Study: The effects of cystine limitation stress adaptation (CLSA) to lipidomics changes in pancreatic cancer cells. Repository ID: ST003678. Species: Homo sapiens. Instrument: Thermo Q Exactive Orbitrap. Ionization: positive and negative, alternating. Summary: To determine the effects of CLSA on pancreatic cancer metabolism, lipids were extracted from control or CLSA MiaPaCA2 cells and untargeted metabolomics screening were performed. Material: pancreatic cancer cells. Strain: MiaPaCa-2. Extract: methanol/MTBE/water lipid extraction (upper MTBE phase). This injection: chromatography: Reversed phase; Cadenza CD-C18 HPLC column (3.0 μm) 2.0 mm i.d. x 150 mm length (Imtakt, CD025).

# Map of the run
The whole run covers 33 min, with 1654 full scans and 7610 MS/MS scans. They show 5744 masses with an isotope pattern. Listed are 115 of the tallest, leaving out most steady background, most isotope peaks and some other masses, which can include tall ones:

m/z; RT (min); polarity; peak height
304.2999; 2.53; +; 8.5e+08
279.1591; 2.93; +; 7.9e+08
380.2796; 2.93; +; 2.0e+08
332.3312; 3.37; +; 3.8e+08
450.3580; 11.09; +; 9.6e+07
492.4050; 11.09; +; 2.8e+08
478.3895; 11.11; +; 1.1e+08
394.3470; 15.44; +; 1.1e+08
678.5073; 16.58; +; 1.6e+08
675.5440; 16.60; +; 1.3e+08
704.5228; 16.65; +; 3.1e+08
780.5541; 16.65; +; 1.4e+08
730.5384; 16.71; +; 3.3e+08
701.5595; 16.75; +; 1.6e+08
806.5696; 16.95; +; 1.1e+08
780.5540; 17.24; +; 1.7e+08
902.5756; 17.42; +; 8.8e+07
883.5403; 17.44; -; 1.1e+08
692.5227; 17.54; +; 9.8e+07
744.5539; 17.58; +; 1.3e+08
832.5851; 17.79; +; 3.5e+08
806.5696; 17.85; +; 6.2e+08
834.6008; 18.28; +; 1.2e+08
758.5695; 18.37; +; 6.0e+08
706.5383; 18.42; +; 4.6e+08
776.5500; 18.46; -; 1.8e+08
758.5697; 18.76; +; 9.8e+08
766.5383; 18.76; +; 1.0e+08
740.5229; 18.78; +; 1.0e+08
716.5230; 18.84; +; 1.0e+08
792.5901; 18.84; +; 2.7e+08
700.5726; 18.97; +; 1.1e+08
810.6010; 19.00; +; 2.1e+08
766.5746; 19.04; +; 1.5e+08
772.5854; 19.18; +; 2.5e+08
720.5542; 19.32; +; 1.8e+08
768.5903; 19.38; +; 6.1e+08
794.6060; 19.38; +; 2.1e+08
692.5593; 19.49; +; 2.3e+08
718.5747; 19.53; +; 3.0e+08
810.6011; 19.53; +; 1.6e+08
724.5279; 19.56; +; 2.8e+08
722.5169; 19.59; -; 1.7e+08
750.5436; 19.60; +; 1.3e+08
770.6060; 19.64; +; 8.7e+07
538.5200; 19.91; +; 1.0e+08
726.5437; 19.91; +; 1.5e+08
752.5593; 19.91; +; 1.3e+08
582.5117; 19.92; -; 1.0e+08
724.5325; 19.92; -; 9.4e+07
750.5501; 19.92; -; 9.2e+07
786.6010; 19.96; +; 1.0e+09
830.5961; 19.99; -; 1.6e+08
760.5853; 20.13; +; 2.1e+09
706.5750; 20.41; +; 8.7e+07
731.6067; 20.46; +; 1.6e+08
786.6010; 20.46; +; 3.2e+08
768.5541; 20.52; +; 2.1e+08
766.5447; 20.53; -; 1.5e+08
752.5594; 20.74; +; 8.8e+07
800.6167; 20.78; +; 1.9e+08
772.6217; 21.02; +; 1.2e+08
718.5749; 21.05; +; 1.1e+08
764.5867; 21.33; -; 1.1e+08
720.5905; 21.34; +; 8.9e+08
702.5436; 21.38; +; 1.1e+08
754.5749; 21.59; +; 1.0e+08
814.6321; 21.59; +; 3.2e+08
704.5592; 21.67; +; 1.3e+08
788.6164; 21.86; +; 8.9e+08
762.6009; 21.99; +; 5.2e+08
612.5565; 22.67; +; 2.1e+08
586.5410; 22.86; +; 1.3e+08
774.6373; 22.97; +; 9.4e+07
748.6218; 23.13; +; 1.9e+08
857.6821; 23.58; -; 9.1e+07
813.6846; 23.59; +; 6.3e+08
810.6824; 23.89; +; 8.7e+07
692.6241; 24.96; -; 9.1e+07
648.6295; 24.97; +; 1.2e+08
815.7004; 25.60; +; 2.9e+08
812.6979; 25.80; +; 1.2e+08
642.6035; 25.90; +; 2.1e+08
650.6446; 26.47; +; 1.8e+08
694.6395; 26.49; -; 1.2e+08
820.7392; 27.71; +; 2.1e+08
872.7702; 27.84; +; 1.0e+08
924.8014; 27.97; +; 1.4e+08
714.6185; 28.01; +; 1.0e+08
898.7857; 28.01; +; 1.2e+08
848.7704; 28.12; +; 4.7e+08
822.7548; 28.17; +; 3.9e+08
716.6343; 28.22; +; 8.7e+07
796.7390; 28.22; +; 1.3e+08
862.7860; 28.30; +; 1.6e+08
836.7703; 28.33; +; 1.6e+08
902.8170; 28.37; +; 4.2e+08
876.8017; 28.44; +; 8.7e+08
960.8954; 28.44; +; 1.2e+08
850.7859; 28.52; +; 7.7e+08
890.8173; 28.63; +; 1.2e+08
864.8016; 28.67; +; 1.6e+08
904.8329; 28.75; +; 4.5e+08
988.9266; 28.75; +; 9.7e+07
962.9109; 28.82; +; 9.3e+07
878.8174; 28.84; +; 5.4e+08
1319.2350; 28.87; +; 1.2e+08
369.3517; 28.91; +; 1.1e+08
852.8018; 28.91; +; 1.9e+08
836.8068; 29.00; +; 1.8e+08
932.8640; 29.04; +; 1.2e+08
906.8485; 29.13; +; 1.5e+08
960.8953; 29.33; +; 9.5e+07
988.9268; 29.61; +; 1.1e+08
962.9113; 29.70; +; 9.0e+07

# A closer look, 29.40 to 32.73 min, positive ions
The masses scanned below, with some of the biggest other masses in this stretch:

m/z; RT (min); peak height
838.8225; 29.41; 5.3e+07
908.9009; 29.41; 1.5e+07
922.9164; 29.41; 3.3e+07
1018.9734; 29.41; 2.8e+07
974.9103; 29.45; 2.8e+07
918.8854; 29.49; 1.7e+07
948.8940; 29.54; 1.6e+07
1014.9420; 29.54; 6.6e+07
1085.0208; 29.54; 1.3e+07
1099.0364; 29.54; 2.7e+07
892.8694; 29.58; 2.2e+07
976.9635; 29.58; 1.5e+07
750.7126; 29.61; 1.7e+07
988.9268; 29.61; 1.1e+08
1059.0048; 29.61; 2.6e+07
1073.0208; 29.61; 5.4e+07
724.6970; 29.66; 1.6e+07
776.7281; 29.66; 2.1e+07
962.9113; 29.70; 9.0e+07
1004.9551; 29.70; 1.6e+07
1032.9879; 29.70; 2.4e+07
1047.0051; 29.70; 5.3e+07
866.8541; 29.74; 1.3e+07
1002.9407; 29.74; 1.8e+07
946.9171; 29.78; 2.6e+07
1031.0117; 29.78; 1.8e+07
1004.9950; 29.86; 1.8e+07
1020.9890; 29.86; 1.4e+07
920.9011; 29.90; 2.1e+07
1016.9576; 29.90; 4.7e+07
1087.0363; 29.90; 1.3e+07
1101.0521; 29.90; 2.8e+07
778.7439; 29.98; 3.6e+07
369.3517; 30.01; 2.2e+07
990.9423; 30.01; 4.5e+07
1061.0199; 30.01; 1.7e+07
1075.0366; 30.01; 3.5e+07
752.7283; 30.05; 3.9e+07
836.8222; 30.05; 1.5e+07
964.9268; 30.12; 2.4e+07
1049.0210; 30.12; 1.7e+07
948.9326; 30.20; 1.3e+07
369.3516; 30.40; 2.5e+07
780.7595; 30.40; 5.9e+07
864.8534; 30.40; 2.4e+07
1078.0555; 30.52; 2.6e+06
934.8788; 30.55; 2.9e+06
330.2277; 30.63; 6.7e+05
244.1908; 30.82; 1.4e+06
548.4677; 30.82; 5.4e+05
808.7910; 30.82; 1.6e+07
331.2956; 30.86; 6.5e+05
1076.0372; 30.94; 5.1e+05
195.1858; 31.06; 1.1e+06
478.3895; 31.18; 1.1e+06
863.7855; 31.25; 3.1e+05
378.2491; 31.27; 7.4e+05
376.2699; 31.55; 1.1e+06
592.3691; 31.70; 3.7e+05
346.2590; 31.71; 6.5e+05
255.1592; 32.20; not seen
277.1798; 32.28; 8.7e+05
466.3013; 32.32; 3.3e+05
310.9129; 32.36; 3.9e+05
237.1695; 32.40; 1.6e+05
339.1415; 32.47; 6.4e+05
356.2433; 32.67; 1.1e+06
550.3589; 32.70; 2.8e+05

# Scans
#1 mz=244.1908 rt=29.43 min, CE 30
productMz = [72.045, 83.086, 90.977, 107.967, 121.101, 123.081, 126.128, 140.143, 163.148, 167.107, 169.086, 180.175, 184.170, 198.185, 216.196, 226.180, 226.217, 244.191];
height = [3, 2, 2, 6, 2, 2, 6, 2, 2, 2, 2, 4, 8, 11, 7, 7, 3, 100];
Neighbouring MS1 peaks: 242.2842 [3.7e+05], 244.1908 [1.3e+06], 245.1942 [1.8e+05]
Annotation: The ion is C13H26NO3+. Confidence 0.99.
Annotated peaks:
  244.191 = C13H26NO3+ precursor
  226.180 = C13H24NO2+ loss of H2O
  216.196 = C12H26NO2+ loss of CO
  198.185 = C12H24NO+ loss of CH2O2
  184.170 = C11H22NO+ loss of C2H4O2
  180.175 = C12H22N+ loss of CH2O2 + H2O
  167.107 = C10H15O2+
  163.148 = C12H19+
  140.143 = C9H18N+
  126.128 = C8H16N+
  123.081 = C8H11O+
  121.101 = C9H13+
  83.086 = C6H11+
  72.045 = C3H6NO+

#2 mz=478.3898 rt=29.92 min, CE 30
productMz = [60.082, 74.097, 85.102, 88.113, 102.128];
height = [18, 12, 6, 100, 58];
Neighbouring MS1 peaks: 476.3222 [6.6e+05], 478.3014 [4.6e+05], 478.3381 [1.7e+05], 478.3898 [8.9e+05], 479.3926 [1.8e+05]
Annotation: Best ion formula, uncertain: C29H52NO4+. Confidence 0.84. Likely class: Steroids and steroid derivatives.
Annotated peaks:
  85.102 = C6H13+

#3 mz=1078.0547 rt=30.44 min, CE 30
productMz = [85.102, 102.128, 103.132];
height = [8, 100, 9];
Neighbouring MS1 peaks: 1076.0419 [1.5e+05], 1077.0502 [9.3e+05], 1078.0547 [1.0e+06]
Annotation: Best ion formula, uncertain: C69H138NO6+. What was isolated is the M+1 isotope of that ion. Confidence 0.70.

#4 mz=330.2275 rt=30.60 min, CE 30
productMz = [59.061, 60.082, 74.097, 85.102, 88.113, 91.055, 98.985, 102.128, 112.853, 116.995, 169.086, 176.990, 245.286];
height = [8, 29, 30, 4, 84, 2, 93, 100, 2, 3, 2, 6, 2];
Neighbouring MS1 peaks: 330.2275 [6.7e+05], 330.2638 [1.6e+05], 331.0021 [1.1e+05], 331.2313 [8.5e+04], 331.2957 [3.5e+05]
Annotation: Best ion formula, uncertain: C17H32NO5+. This ion alone may not settle the call. Confidence 0.80.
Annotated peaks:
  102.128 = C6H16N+
  88.113 = C5H14N+
  74.097 = C4H12N+
  60.082 = C3H10N+

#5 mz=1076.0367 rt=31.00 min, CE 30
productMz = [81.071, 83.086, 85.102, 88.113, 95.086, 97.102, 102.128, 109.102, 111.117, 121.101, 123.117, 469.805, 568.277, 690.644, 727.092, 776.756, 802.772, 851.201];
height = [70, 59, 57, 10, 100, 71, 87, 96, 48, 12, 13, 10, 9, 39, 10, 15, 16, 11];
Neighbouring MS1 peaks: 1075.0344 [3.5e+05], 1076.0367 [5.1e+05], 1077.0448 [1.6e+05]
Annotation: Best ion formula, uncertain: C69H136NO6+. Confidence 0.84. Likely class: Glycerolipids. What was isolated is the M+1 isotope of that ion.

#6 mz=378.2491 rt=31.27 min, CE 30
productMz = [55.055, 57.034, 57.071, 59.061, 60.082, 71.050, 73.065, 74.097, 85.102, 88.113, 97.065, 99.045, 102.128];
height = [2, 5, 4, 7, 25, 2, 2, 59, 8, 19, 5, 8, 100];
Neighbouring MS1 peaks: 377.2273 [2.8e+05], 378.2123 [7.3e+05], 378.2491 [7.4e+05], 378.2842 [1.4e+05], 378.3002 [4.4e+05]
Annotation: Best ion formula, uncertain: C18H36NO7+. Confidence 0.81. The spectrum may be mixed.
Annotated peaks:
  99.045 = C5H7O2+
  97.065 = C6H9O+
  85.102 = C6H13+
  57.071 = C4H9+
  57.034 = C3H5O+

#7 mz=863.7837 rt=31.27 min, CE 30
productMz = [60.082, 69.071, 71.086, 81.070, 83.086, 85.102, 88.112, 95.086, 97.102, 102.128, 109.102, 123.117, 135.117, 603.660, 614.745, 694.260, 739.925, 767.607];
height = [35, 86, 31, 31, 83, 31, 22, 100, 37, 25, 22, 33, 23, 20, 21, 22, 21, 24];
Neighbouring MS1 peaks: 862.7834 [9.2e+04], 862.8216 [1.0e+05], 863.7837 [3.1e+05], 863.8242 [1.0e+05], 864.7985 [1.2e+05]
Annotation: Best ion formula, uncertain: C53H103N2O6+. This ion alone may not settle the call. Confidence 0.75.
Annotated peaks:
  135.117 = C10H15+
  123.117 = C9H15+
  109.102 = C8H13+
  102.128 = C6H16N+
  97.102 = C7H13+
  95.086 = C7H11+
  88.112 = C5H14N+
  85.102 = C6H13+
  83.086 = C6H11+
  81.070 = C6H9+
  71.086 = C5H11+
  69.071 = C5H9+
  60.082 = C3H10N+

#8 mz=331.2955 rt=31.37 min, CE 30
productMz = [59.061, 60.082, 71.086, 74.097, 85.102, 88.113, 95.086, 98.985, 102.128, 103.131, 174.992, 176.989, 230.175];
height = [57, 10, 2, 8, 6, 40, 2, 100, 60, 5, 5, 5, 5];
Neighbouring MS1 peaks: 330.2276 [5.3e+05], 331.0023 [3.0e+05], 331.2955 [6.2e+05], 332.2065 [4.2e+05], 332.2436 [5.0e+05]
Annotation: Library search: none. Formula: undetermined. Small ions: 102.128 C6H16N+, 88.113 C5H14N+, 85.102 C6H13+, 74.097 C4H12N+.

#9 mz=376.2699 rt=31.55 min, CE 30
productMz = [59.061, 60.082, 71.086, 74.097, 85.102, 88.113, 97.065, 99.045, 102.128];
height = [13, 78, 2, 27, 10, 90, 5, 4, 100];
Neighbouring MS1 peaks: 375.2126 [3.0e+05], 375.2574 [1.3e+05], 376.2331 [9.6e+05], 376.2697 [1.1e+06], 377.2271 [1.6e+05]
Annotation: Best ion formula, uncertain: C19H38NO6+. Confidence 0.60.
Annotated peaks:
  97.065 = C6H9O+
  85.102 = C6H13+

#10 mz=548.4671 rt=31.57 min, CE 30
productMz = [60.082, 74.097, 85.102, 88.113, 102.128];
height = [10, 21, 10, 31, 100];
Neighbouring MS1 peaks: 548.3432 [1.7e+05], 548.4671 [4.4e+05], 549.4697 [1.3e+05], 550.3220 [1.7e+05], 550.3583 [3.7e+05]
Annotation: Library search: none. Candidate ion formulas, none certain: C34H62NO4+, score 0.92. Small ions: 102.128 C6H16N+, 88.113 C5H14N+, 85.102 C6H13+, 74.097 C4H12N+.

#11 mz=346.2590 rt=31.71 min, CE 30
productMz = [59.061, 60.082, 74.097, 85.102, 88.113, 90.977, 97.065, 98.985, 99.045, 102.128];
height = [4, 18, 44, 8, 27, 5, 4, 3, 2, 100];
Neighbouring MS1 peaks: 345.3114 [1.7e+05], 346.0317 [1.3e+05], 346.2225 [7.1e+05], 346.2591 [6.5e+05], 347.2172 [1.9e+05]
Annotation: Best ion formula, uncertain: C18H36NO5+. Confidence 0.80. The spectrum may be mixed.
Annotated peaks:
  102.128 = C6H16N+
  88.113 = C5H14N+
  85.102 = C6H13+
  74.097 = C4H12N+
  60.082 = C3H10N+

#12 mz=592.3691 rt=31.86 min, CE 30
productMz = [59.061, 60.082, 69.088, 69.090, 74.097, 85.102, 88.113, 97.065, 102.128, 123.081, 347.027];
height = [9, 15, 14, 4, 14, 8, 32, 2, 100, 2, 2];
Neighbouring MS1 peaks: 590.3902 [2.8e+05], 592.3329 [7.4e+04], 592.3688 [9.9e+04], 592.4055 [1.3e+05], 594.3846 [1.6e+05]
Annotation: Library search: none. Candidate ion formulas, none certain: C29H54NO11+, score 0.56. Small ions: 102.128 C6H16N+, 88.113 C5H14N+, 85.102 C6H13+, 74.097 C4H12N+. The spectrum may be mixed.

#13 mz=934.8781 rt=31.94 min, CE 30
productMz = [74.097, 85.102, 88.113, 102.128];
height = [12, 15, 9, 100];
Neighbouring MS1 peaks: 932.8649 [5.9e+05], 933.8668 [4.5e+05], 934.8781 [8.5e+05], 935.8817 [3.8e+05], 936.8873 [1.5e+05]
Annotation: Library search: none. Formula: undetermined. Small ions: 102.128 C6H16N+, 88.113 C5H14N+, 85.102 C6H13+, 74.097 C4H12N+.

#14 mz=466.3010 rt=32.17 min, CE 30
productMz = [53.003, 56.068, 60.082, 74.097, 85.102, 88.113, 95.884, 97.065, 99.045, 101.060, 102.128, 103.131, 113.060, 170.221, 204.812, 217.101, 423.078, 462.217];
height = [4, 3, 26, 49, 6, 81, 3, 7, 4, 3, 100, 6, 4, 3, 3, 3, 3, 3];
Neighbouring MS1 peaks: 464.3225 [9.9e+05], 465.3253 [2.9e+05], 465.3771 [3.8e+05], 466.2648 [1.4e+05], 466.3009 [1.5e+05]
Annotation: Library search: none. Candidate ion formulas, none certain: C22H44NO9+, score 0.72. Assuming C22H44NO9+: assigned ions: 97.065 C6H9O+, 85.102 C6H13+, 53.003 C3HO+.

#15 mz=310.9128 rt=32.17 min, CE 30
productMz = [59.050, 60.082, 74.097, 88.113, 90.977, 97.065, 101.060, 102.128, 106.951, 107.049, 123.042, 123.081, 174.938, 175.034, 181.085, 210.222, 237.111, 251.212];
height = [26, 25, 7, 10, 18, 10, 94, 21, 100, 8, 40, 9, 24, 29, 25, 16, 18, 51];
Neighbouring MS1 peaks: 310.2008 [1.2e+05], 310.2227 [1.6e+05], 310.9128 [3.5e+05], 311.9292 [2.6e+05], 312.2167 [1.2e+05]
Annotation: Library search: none. Formula: undetermined. Small ions: 107.049 C7H7O+, 102.128 C6H16N+, 101.060 C5H9O2+, 97.065 C6H9O+, 88.113 C5H14N+, 74.097 C4H12N+, 60.082 C3H10N+, 59.050 C3H7O+. The spectrum may be mixed.

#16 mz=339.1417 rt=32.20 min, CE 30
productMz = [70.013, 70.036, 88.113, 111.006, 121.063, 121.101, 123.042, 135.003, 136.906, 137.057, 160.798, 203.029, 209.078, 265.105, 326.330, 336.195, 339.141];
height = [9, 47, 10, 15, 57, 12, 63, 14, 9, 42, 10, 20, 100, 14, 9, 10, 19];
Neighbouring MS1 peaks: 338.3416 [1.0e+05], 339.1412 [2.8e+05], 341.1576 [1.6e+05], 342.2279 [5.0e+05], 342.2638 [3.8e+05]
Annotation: Likely formula C15H24O7 ([M+Na]+, ion C15H24NaO7+). Confidence 0.87.
Annotated peaks:
  339.141 = C15H24NaO7+ precursor
  265.105 = C12H18NaO5+ loss of C3H6O2
  209.078 = C9H14NaO4+
  137.057 = C6H10NaO2+
  123.042 = C5H8NaO2+
  121.101 = C9H13+
  121.063 = C6H10NaO+
  111.006 = C3H4NaO3+

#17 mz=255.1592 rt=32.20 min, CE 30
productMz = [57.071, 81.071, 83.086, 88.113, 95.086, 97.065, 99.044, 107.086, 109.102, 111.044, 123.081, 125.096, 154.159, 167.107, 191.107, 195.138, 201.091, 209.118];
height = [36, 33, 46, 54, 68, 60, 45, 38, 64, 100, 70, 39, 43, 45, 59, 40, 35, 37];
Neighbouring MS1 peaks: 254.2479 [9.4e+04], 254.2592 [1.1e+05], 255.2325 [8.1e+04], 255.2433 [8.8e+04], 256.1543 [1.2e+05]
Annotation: Likely formula C14H22O4 ([M+H]+, ion C14H23O4+). Confidence 0.76.
Annotated peaks:
  209.118 = C12H17O3+ loss of C2H6O
  195.138 = C12H19O2+ loss of C2H4O2
  191.107 = C12H15O2+
  167.107 = C10H15O2+ loss of C4H8O2
  125.096 = C8H13O+
  123.081 = C8H11O+
  111.044 = C6H7O2+
  109.102 = C8H13+
  107.086 = C8H11+
  99.044 = C5H7O2+
  97.065 = C6H9O+
  95.086 = C7H11+
  83.086 = C6H11+
  81.071 = C6H9+
  57.071 = C4H9+

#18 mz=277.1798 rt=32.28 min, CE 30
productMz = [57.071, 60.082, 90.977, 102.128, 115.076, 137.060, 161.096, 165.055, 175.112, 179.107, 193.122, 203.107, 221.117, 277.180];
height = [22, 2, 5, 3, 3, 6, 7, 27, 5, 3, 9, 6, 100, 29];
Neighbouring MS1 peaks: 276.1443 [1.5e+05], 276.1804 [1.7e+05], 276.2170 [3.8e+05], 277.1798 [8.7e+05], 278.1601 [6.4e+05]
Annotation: Likely formula C17H24O3 ([M+H]+, ion C17H25O3+). Confidence 0.78.
Annotated peaks:
  277.180 = C17H25O3+ precursor
  221.117 = C13H17O3+ loss of C4H8
  203.107 = C13H15O2+ loss of C4H10O
  193.122 = C12H17O2+ loss of C5H8O
  175.112 = C12H15O+
  165.055 = C9H9O3+
  161.096 = C11H13O+
  137.060 = C8H9O2+
  57.071 = C4H9+

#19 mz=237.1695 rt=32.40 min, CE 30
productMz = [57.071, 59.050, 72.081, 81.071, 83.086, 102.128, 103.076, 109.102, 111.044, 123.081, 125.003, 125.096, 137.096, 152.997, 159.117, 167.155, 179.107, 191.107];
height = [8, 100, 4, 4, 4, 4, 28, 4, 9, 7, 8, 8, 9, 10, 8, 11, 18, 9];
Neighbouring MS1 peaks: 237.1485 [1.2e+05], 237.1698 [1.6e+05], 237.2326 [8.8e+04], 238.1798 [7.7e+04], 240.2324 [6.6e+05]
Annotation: Best ion formula, uncertain: C11H25O5+. This spectrum alone may not be enough to confirm it. Confidence 0.82. The spectrum may be mixed.
Annotated peaks:
  137.096 = C9H13O+
  125.096 = C8H13O+
  123.081 = C8H11O+
  111.044 = C6H7O2+
  103.076 = C5H11O2+
  83.086 = C6H11+
  59.050 = C3H7O+
  57.071 = C4H9+

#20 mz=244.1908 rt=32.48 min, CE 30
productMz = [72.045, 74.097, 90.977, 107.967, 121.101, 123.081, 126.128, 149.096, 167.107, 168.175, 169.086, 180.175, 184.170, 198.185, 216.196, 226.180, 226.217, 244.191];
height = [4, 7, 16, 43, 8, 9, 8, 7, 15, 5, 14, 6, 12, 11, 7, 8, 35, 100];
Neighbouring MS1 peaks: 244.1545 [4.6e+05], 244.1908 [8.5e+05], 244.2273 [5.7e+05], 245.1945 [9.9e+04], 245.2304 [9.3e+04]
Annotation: Best ion formula, uncertain: C13H26NO3+. The spectrum may be mixed.

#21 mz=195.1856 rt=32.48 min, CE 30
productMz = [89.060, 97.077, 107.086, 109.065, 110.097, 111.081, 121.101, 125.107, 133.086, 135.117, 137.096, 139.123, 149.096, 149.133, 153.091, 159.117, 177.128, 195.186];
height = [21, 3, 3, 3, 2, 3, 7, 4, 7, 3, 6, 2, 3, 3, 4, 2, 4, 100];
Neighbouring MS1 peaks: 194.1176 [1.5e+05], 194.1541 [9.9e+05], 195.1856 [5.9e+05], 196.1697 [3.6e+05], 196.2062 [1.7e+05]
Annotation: Best ion formula, uncertain: C12H23N2+.

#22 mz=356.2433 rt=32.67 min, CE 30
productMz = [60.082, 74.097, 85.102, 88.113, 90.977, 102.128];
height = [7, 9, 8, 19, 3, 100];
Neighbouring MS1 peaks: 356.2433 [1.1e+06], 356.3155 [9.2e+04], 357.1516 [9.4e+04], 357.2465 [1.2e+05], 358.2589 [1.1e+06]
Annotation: Best ion formula, uncertain: C19H34NO5+. Confidence 0.87.
Annotated peaks:
  102.128 = C6H16N+
  88.113 = C5H14N+
  85.102 = C6H13+
  74.097 = C4H12N+
  60.082 = C3H10N+
Chance of each structure for C19H30O5 [M+NH4]+:
  Dodecyl gallate, CCCCCCCCCCCCOC(=O)c1cc(O)c(O)c(O)c1 (0.18)
  not listed (0.82)

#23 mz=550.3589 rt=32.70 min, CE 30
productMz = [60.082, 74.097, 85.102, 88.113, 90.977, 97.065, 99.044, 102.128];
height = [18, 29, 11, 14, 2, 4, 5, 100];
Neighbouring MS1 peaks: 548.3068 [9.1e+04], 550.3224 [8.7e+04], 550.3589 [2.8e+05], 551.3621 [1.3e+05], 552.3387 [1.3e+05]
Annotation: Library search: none. Candidate ion formulas, none certain: C27H52NO10+, score 0.81. Assuming C27H52NO10+: assigned ions: 99.044 C5H7O2+, 97.065 C6H9O+, 85.102 C6H13+.

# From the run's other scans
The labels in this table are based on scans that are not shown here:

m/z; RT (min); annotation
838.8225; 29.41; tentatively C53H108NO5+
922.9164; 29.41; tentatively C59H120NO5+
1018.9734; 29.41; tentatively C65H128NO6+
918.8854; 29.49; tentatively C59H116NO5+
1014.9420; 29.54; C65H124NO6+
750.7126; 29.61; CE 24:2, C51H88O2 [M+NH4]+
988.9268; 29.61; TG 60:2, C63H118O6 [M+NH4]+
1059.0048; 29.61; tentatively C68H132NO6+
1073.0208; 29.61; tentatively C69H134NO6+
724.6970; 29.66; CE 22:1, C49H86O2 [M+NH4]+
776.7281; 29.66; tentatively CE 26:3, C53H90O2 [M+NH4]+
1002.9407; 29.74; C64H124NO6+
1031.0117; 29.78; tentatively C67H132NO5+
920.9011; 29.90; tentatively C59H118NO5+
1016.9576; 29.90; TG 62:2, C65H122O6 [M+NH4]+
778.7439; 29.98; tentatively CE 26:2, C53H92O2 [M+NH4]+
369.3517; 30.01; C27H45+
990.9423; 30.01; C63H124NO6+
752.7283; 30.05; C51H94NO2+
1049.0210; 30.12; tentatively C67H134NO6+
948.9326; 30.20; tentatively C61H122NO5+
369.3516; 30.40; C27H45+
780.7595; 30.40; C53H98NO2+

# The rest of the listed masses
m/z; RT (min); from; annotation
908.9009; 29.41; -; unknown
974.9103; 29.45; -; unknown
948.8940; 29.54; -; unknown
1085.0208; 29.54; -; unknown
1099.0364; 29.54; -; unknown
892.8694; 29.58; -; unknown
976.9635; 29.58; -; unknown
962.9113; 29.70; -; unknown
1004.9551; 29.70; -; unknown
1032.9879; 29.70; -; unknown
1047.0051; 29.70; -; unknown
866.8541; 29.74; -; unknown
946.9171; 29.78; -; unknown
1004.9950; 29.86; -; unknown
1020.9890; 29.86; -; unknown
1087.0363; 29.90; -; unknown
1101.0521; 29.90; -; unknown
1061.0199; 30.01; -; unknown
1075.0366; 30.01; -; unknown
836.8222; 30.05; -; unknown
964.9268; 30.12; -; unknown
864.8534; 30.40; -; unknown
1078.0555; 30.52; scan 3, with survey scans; probably an isotope peak of 1077.0521
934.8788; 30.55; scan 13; unknown
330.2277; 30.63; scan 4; tentatively C17H32NO5+
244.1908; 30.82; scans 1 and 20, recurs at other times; C13H26NO3+ (perhaps background, or a peak's tail)
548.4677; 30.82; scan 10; unknown
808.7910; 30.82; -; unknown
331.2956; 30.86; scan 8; unknown
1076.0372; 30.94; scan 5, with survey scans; probably an isotope peak of 1075.0344
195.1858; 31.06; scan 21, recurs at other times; tentatively C12H23N2+ (perhaps background, or a peak's tail)
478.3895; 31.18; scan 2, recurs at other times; tentatively C29H52NO4+ (perhaps background, or a peak's tail)
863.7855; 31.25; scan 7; tentatively C53H103N2O6+
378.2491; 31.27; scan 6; tentatively C18H36NO7+ (the spectrum may be mixed)
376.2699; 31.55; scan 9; tentatively C19H38NO6+
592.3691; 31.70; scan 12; unknown
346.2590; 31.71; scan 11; tentatively C18H36NO5+ (the spectrum may be mixed)
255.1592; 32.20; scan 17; probably C14H22O4 [M+H]+ (not in the survey scan, so doubtful)
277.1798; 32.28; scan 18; probably C17H24O3 [M+H]+
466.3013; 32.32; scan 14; unknown
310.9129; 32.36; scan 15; unknown
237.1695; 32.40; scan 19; tentatively C11H25O5+ (the spectrum may be mixed)
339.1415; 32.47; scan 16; probably C15H24O7 [M+Na]+
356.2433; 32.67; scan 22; tentatively C19H34NO5+
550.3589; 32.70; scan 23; unknown